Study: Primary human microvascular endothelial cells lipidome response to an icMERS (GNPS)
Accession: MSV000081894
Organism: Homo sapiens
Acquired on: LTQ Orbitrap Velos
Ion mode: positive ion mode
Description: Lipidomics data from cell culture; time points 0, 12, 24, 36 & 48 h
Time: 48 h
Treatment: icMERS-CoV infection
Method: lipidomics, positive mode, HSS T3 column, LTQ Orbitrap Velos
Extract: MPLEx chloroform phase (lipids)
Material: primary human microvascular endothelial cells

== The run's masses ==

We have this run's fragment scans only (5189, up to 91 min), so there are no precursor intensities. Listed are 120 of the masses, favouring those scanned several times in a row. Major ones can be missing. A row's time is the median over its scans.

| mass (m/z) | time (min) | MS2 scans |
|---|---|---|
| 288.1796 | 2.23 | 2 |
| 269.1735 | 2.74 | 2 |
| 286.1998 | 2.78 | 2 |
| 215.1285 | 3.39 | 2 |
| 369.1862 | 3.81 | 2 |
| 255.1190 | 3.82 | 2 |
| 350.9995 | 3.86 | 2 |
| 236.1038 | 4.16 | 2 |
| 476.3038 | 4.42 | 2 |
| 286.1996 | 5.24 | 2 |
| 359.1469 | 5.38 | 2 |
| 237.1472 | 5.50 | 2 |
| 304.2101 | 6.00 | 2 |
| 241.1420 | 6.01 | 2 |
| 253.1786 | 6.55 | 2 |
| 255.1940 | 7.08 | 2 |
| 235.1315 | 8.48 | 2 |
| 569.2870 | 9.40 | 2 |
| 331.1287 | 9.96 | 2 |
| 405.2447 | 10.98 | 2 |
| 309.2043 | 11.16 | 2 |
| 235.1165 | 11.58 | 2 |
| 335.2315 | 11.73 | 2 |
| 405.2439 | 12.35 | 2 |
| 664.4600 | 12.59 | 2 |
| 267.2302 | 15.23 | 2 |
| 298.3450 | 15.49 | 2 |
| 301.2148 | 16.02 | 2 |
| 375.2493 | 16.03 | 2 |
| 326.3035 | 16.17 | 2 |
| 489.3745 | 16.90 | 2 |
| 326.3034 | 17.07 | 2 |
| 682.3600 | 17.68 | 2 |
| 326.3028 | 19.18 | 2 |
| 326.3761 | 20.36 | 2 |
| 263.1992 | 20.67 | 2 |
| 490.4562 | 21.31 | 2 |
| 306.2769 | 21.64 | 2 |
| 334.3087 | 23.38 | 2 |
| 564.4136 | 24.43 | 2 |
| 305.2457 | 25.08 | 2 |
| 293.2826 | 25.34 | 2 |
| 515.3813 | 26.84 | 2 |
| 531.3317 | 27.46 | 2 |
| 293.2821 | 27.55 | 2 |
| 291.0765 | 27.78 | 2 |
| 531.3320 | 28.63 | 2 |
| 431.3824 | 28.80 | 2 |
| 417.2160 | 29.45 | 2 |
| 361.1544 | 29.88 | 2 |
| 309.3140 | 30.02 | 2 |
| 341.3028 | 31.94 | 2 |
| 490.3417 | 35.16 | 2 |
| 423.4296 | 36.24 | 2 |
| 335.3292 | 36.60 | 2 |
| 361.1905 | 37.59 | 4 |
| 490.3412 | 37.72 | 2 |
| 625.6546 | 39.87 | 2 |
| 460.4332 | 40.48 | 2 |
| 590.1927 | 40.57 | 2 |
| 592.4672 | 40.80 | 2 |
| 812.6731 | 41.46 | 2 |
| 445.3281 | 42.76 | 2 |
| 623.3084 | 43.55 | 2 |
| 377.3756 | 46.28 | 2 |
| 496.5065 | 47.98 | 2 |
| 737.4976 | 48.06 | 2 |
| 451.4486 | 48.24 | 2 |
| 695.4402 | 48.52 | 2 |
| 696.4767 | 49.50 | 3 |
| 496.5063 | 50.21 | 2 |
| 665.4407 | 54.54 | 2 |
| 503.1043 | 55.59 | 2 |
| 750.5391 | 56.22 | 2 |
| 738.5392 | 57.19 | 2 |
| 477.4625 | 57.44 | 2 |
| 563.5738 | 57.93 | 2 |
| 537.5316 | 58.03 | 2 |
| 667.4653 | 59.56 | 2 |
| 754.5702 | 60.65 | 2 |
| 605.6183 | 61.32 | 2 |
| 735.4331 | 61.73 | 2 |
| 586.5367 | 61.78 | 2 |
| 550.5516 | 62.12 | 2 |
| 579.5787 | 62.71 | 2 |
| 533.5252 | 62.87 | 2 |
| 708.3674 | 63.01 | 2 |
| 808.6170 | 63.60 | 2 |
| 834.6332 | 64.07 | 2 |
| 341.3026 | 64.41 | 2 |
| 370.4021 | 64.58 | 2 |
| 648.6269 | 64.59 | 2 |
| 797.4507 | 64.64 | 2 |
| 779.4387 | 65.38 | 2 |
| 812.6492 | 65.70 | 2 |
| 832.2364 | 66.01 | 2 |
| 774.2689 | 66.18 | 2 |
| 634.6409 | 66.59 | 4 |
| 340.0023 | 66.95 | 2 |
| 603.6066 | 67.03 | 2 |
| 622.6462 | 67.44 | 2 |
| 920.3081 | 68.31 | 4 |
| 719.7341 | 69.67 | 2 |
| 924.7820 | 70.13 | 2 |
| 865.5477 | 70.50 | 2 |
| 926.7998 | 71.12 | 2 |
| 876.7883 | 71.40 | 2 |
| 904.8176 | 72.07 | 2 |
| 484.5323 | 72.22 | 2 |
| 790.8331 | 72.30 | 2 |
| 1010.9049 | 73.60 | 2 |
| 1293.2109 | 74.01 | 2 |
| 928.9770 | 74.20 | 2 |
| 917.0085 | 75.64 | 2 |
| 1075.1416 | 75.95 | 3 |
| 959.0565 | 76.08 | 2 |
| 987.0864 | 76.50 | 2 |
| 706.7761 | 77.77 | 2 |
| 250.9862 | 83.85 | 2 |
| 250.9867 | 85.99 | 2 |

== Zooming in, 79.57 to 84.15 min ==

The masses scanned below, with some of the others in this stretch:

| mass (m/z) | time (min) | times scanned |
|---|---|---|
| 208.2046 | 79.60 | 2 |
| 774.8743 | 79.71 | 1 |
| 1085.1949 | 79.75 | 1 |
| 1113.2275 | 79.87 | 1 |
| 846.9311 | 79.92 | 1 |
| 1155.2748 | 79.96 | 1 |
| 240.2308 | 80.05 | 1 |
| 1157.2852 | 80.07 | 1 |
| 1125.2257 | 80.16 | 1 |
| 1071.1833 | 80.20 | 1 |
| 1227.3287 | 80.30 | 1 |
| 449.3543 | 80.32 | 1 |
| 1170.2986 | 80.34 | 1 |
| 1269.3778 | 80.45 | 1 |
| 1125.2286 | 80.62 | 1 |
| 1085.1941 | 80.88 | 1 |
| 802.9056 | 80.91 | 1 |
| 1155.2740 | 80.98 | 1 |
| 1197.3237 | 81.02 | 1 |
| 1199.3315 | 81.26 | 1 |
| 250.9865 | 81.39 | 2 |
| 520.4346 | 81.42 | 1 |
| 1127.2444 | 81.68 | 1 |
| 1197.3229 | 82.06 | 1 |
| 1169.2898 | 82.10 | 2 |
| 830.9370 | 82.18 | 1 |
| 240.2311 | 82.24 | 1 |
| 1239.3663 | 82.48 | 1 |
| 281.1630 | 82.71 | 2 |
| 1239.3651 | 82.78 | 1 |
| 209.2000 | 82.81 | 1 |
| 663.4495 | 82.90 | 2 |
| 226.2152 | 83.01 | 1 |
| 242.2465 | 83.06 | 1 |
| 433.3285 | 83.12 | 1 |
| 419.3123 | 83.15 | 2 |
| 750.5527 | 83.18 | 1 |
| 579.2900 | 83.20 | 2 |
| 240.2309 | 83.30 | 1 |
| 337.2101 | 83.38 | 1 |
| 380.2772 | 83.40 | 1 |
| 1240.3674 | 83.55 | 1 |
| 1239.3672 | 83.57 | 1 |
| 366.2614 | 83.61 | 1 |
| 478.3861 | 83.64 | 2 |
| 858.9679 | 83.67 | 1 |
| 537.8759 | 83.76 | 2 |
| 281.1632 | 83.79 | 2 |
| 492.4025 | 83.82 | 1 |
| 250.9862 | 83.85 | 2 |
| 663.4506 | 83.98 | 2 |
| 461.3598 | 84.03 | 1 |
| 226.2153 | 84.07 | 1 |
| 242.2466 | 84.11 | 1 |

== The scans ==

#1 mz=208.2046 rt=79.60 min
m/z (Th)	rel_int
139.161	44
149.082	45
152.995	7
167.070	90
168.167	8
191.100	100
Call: Ion formula probably C14H26N+. Some main peaks are unassigned, so the spectrum may be mixed.

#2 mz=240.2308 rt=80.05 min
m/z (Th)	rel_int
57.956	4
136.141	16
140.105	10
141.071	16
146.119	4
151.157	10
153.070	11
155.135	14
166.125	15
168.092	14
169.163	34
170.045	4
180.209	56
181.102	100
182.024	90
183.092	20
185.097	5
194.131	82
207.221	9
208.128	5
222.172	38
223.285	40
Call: Ion formula probably C15H30NO+. Some main peaks are unassigned, so the spectrum may be mixed.

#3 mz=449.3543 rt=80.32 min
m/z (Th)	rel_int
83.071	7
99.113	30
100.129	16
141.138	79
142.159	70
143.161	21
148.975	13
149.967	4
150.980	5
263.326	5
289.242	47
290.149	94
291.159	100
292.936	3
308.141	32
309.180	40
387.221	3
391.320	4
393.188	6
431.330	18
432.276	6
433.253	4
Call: Small ions: 142.159 C9H20N+, 141.138 C8H17N2+. No confident formula. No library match.

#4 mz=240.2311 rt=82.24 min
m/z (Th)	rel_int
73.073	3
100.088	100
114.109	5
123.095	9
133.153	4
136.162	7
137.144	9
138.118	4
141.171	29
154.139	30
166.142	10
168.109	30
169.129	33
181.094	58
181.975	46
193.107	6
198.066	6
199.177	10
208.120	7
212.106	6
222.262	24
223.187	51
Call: Ion formula probably C15H30NO+. Some main peaks are unassigned, so the spectrum may be mixed.

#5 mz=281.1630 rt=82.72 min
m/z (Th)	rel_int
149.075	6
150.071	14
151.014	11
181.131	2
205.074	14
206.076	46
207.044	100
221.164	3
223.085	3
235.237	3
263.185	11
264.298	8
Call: Ion formula probably C18H21N2O+. A better scan would help confirm this. Some main peaks are unassigned, so the spectrum may be mixed.

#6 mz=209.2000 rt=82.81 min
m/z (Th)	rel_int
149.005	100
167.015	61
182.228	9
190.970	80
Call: Likely siloxane background ion. A better scan would help confirm this. Confidence 0.93.

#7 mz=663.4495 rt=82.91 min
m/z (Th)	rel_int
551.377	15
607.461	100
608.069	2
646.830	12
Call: Likely Tris(2,4-di-tert-butylphenyl)phosphate, CC(C)(C)c1ccc(OP(=O)(Oc2ccc(C(C)(C)C)cc2C(C)(C)C)Oc2ccc(C(C)(C)C)cc2C(C)(C)C)c(C(C)(C)C)c1 (C42H63O4P, [M+H]+). A better scan would help confirm this. Confidence 0.74.
Candidates for C42H63O4P [M+H]+, with the chance of each: 0.74 Tris(2,4-di-tert-butylphenyl)phosphate, CC(C)(C)c1ccc(OP(=O)(Oc2ccc(C(C)(C)C)cc2C(C)(C)C)Oc2ccc(C(C)(C)C)cc2C(C)(C)C)c(C(C)(C)C)c1 | 0.04 tris(3,5-ditert-butylphenyl) phosphate, CC(C)(C)c1cc(OP(=O)(Oc2cc(C(C)(C)C)cc(C(C)(C)C)c2)Oc2cc(C(C)(C)C)cc(C(C)(C)C)c2)cc(C(C)(C)C)c1 | 0.22 none of these

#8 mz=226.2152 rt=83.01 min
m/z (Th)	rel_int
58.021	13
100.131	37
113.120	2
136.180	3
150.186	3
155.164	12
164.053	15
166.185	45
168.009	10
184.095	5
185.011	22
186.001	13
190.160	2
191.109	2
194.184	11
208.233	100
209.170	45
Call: Ion formula probably C14H28NO+. Another ion of the same compound would help confirm this. Some main peaks are unassigned, so the spectrum may be mixed.

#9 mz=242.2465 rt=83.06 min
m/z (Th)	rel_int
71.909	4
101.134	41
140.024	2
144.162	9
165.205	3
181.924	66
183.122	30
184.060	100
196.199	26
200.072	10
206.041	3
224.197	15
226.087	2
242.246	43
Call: Ion formula probably C15H32NO+. A better scan would help confirm this. Some main peaks are unassigned, so the spectrum may be mixed.

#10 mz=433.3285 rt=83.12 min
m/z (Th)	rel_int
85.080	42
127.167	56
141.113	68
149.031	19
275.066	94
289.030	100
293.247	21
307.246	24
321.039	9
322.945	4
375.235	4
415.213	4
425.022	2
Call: Ion formula probably C27H45O4+. A better scan would help confirm this. Some main peaks are unassigned, so the spectrum may be mixed.

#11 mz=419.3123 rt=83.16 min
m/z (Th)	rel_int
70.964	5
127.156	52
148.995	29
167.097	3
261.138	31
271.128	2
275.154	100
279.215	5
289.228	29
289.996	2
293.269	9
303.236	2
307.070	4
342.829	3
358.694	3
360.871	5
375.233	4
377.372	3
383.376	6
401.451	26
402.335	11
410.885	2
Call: Ion formula probably C26H43O4+. A better scan would help confirm this. Some main peaks are unassigned, so the spectrum may be mixed.

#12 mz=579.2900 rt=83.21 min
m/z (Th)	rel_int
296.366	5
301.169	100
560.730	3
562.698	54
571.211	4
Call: Ion formula probably C32H44NaO8+. A better scan would help confirm this. Some main peaks are unassigned, so the spectrum may be mixed.

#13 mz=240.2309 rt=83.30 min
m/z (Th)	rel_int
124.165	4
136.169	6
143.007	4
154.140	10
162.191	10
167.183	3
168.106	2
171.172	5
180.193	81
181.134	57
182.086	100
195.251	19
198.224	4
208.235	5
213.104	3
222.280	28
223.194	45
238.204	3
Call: Ion formula probably C15H30NO+. A better scan would help confirm this. Some main peaks are unassigned, so the spectrum may be mixed.

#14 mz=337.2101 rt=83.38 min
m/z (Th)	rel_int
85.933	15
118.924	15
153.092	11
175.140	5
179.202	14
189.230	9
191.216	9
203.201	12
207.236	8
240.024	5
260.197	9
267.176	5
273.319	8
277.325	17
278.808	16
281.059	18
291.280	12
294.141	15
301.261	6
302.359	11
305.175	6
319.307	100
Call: Ion formula probably C18H29N2O4+. A better scan would help confirm this. Some main peaks are unassigned, so the spectrum may be mixed.

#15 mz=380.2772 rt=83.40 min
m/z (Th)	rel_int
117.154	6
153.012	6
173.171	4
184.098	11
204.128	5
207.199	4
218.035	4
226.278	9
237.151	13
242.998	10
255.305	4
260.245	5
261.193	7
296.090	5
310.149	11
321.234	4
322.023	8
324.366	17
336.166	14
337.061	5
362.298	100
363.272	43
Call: Ion formula probably C22H38NO4+. A better scan would help confirm this. Some main peaks are unassigned, so the spectrum may be mixed.

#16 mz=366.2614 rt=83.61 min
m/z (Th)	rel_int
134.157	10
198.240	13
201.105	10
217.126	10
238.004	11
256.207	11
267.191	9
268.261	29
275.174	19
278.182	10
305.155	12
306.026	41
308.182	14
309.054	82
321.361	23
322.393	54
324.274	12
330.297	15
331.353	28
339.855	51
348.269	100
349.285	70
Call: Ion formula probably C21H36NO4+. Some main peaks are unassigned, so the spectrum may be mixed.

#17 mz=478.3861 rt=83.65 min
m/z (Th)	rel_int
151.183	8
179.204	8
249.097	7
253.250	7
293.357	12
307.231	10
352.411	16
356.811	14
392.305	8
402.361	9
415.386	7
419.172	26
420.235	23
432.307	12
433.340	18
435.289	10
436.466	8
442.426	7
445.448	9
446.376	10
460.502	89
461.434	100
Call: Ion formula probably C29H52NO4+. A better scan would help confirm this. Some main peaks are unassigned, so the spectrum may be mixed.

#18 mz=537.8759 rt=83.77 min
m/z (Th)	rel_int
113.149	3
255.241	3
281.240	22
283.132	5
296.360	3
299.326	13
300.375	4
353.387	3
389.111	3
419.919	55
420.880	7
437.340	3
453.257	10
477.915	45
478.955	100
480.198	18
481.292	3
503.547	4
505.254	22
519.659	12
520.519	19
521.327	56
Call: Likely inorganic or metal-containing ion. A better scan would help confirm this. Confidence 0.78.

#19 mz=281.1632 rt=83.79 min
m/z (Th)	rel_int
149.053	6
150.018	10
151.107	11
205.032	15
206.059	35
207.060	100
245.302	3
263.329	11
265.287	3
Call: The ion is C18H21N2O+. A better scan would help confirm this. Some main peaks are unassigned, so the spectrum may be mixed.

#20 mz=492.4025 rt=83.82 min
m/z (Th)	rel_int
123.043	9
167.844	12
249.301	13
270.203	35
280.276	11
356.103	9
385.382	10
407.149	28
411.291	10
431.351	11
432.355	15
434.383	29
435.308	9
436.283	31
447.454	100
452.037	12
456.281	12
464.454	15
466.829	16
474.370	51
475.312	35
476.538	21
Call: Ion formula probably C30H54NO4+. Some main peaks are unassigned, so the spectrum may be mixed.

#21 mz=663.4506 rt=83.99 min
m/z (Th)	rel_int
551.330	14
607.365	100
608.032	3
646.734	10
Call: The ion is C42H64O4P+. A better scan would help confirm this. Some main peaks are unassigned, so the spectrum may be mixed.

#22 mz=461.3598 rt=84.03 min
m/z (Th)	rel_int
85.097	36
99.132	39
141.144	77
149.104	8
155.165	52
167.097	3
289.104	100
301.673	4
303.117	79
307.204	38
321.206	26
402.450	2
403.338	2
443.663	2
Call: Ion formula probably C29H49O4+. Another ion of the same compound would help confirm this. Some main peaks are unassigned, so the spectrum may be mixed.

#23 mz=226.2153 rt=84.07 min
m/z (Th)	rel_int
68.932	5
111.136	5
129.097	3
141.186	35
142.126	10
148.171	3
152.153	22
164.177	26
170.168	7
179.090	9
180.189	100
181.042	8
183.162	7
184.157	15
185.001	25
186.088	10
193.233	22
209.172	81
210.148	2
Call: Ion formula probably C14H28NO+. Another ion of the same compound would help confirm this. Some main peaks are unassigned, so the spectrum may be mixed.

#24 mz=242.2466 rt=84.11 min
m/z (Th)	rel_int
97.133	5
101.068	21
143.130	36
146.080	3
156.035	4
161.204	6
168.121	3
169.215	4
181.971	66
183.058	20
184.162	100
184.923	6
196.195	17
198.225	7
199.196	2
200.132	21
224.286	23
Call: Ion formula probably C15H32NO+. A better scan would help confirm this. Some main peaks are unassigned, so the spectrum may be mixed.

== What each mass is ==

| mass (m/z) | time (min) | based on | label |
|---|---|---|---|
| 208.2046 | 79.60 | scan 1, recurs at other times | tentatively C14H26N+ (the spectrum may be mixed) (perhaps background, or a peak's tail) |
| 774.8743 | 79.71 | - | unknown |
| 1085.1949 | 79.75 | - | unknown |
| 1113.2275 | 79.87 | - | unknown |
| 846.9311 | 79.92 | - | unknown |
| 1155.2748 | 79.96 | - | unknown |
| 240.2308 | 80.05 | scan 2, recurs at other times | tentatively C15H30NO+ (the spectrum may be mixed) (perhaps background, or a peak's tail) |
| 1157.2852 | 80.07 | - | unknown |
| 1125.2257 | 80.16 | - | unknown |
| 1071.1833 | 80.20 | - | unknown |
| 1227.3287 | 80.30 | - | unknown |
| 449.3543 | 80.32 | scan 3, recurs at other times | unknown (perhaps background, or a peak's tail) |
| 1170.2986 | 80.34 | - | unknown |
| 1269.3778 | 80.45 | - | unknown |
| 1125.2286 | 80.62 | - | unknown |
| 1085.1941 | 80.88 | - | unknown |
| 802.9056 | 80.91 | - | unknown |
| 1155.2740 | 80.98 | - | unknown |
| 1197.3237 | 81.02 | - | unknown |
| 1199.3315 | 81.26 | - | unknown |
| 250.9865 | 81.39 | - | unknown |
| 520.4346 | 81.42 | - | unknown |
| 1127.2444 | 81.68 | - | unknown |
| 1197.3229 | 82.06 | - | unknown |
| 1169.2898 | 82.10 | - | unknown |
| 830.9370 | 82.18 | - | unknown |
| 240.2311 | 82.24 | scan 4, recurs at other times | tentatively C15H30NO+ (the spectrum may be mixed) (perhaps background, or a peak's tail) |
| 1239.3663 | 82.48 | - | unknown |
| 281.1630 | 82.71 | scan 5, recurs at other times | tentatively C18H21N2O+ (the spectrum may be mixed) (perhaps background, or a peak's tail) |
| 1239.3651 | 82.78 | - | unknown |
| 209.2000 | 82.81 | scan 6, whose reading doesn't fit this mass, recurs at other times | unknown (perhaps background, or a peak's tail) |
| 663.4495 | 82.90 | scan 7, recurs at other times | likely Tris(2,4-di-tert-butylphenyl)phosphate, C42H63O4P [M+H]+, usually a lab contaminant (perhaps background, or a peak's tail) |
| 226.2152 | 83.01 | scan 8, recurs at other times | tentatively C14H28NO+ (the spectrum may be mixed) (perhaps background, or a peak's tail) |
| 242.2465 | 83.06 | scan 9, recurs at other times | tentatively C15H32NO+ (the spectrum may be mixed) (perhaps background, or a peak's tail) |
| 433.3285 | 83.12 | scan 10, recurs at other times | tentatively C27H45O4+ (the spectrum may be mixed) (perhaps background, or a peak's tail) |
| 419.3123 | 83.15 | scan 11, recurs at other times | tentatively C26H43O4+ (the spectrum may be mixed) (perhaps background, or a peak's tail) |
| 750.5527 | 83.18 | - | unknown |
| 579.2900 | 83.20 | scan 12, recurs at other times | tentatively C32H44NaO8+ (the spectrum may be mixed) (perhaps background, or a peak's tail) |
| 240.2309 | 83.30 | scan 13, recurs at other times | tentatively C15H30NO+ (the spectrum may be mixed) (perhaps background, or a peak's tail) |
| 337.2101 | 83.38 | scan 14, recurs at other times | tentatively C18H29N2O4+ (the spectrum may be mixed) (perhaps background, or a peak's tail) |
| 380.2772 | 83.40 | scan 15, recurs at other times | tentatively C22H38NO4+ (the spectrum may be mixed) (perhaps background, or a peak's tail) |
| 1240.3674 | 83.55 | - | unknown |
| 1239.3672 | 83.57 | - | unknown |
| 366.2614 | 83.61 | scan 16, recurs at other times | tentatively C21H36NO4+ (the spectrum may be mixed) (perhaps background, or a peak's tail) |
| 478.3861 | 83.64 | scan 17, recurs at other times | tentatively C29H52NO4+ (the spectrum may be mixed) (perhaps background, or a peak's tail) |
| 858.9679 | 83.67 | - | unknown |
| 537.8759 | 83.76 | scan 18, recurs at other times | probably an inorganic or metal-containing ion (perhaps background, or a peak's tail) |
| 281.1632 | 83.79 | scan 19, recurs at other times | probably C18H21N2O+ (the spectrum may be mixed) (perhaps background, or a peak's tail) |
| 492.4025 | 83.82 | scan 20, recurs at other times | tentatively C30H54NO4+ (the spectrum may be mixed) (perhaps background, or a peak's tail) |
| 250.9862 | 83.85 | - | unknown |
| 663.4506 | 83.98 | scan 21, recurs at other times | probably C42H64O4P+ (the spectrum may be mixed) (perhaps background, or a peak's tail) |
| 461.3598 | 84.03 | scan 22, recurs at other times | tentatively C29H49O4+ (the spectrum may be mixed) (perhaps background, or a peak's tail) |
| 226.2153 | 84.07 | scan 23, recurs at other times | tentatively C14H28NO+ (the spectrum may be mixed) (perhaps background, or a peak's tail) |
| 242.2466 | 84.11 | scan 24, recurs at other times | tentatively C15H32NO+ (the spectrum may be mixed) (perhaps background, or a peak's tail) |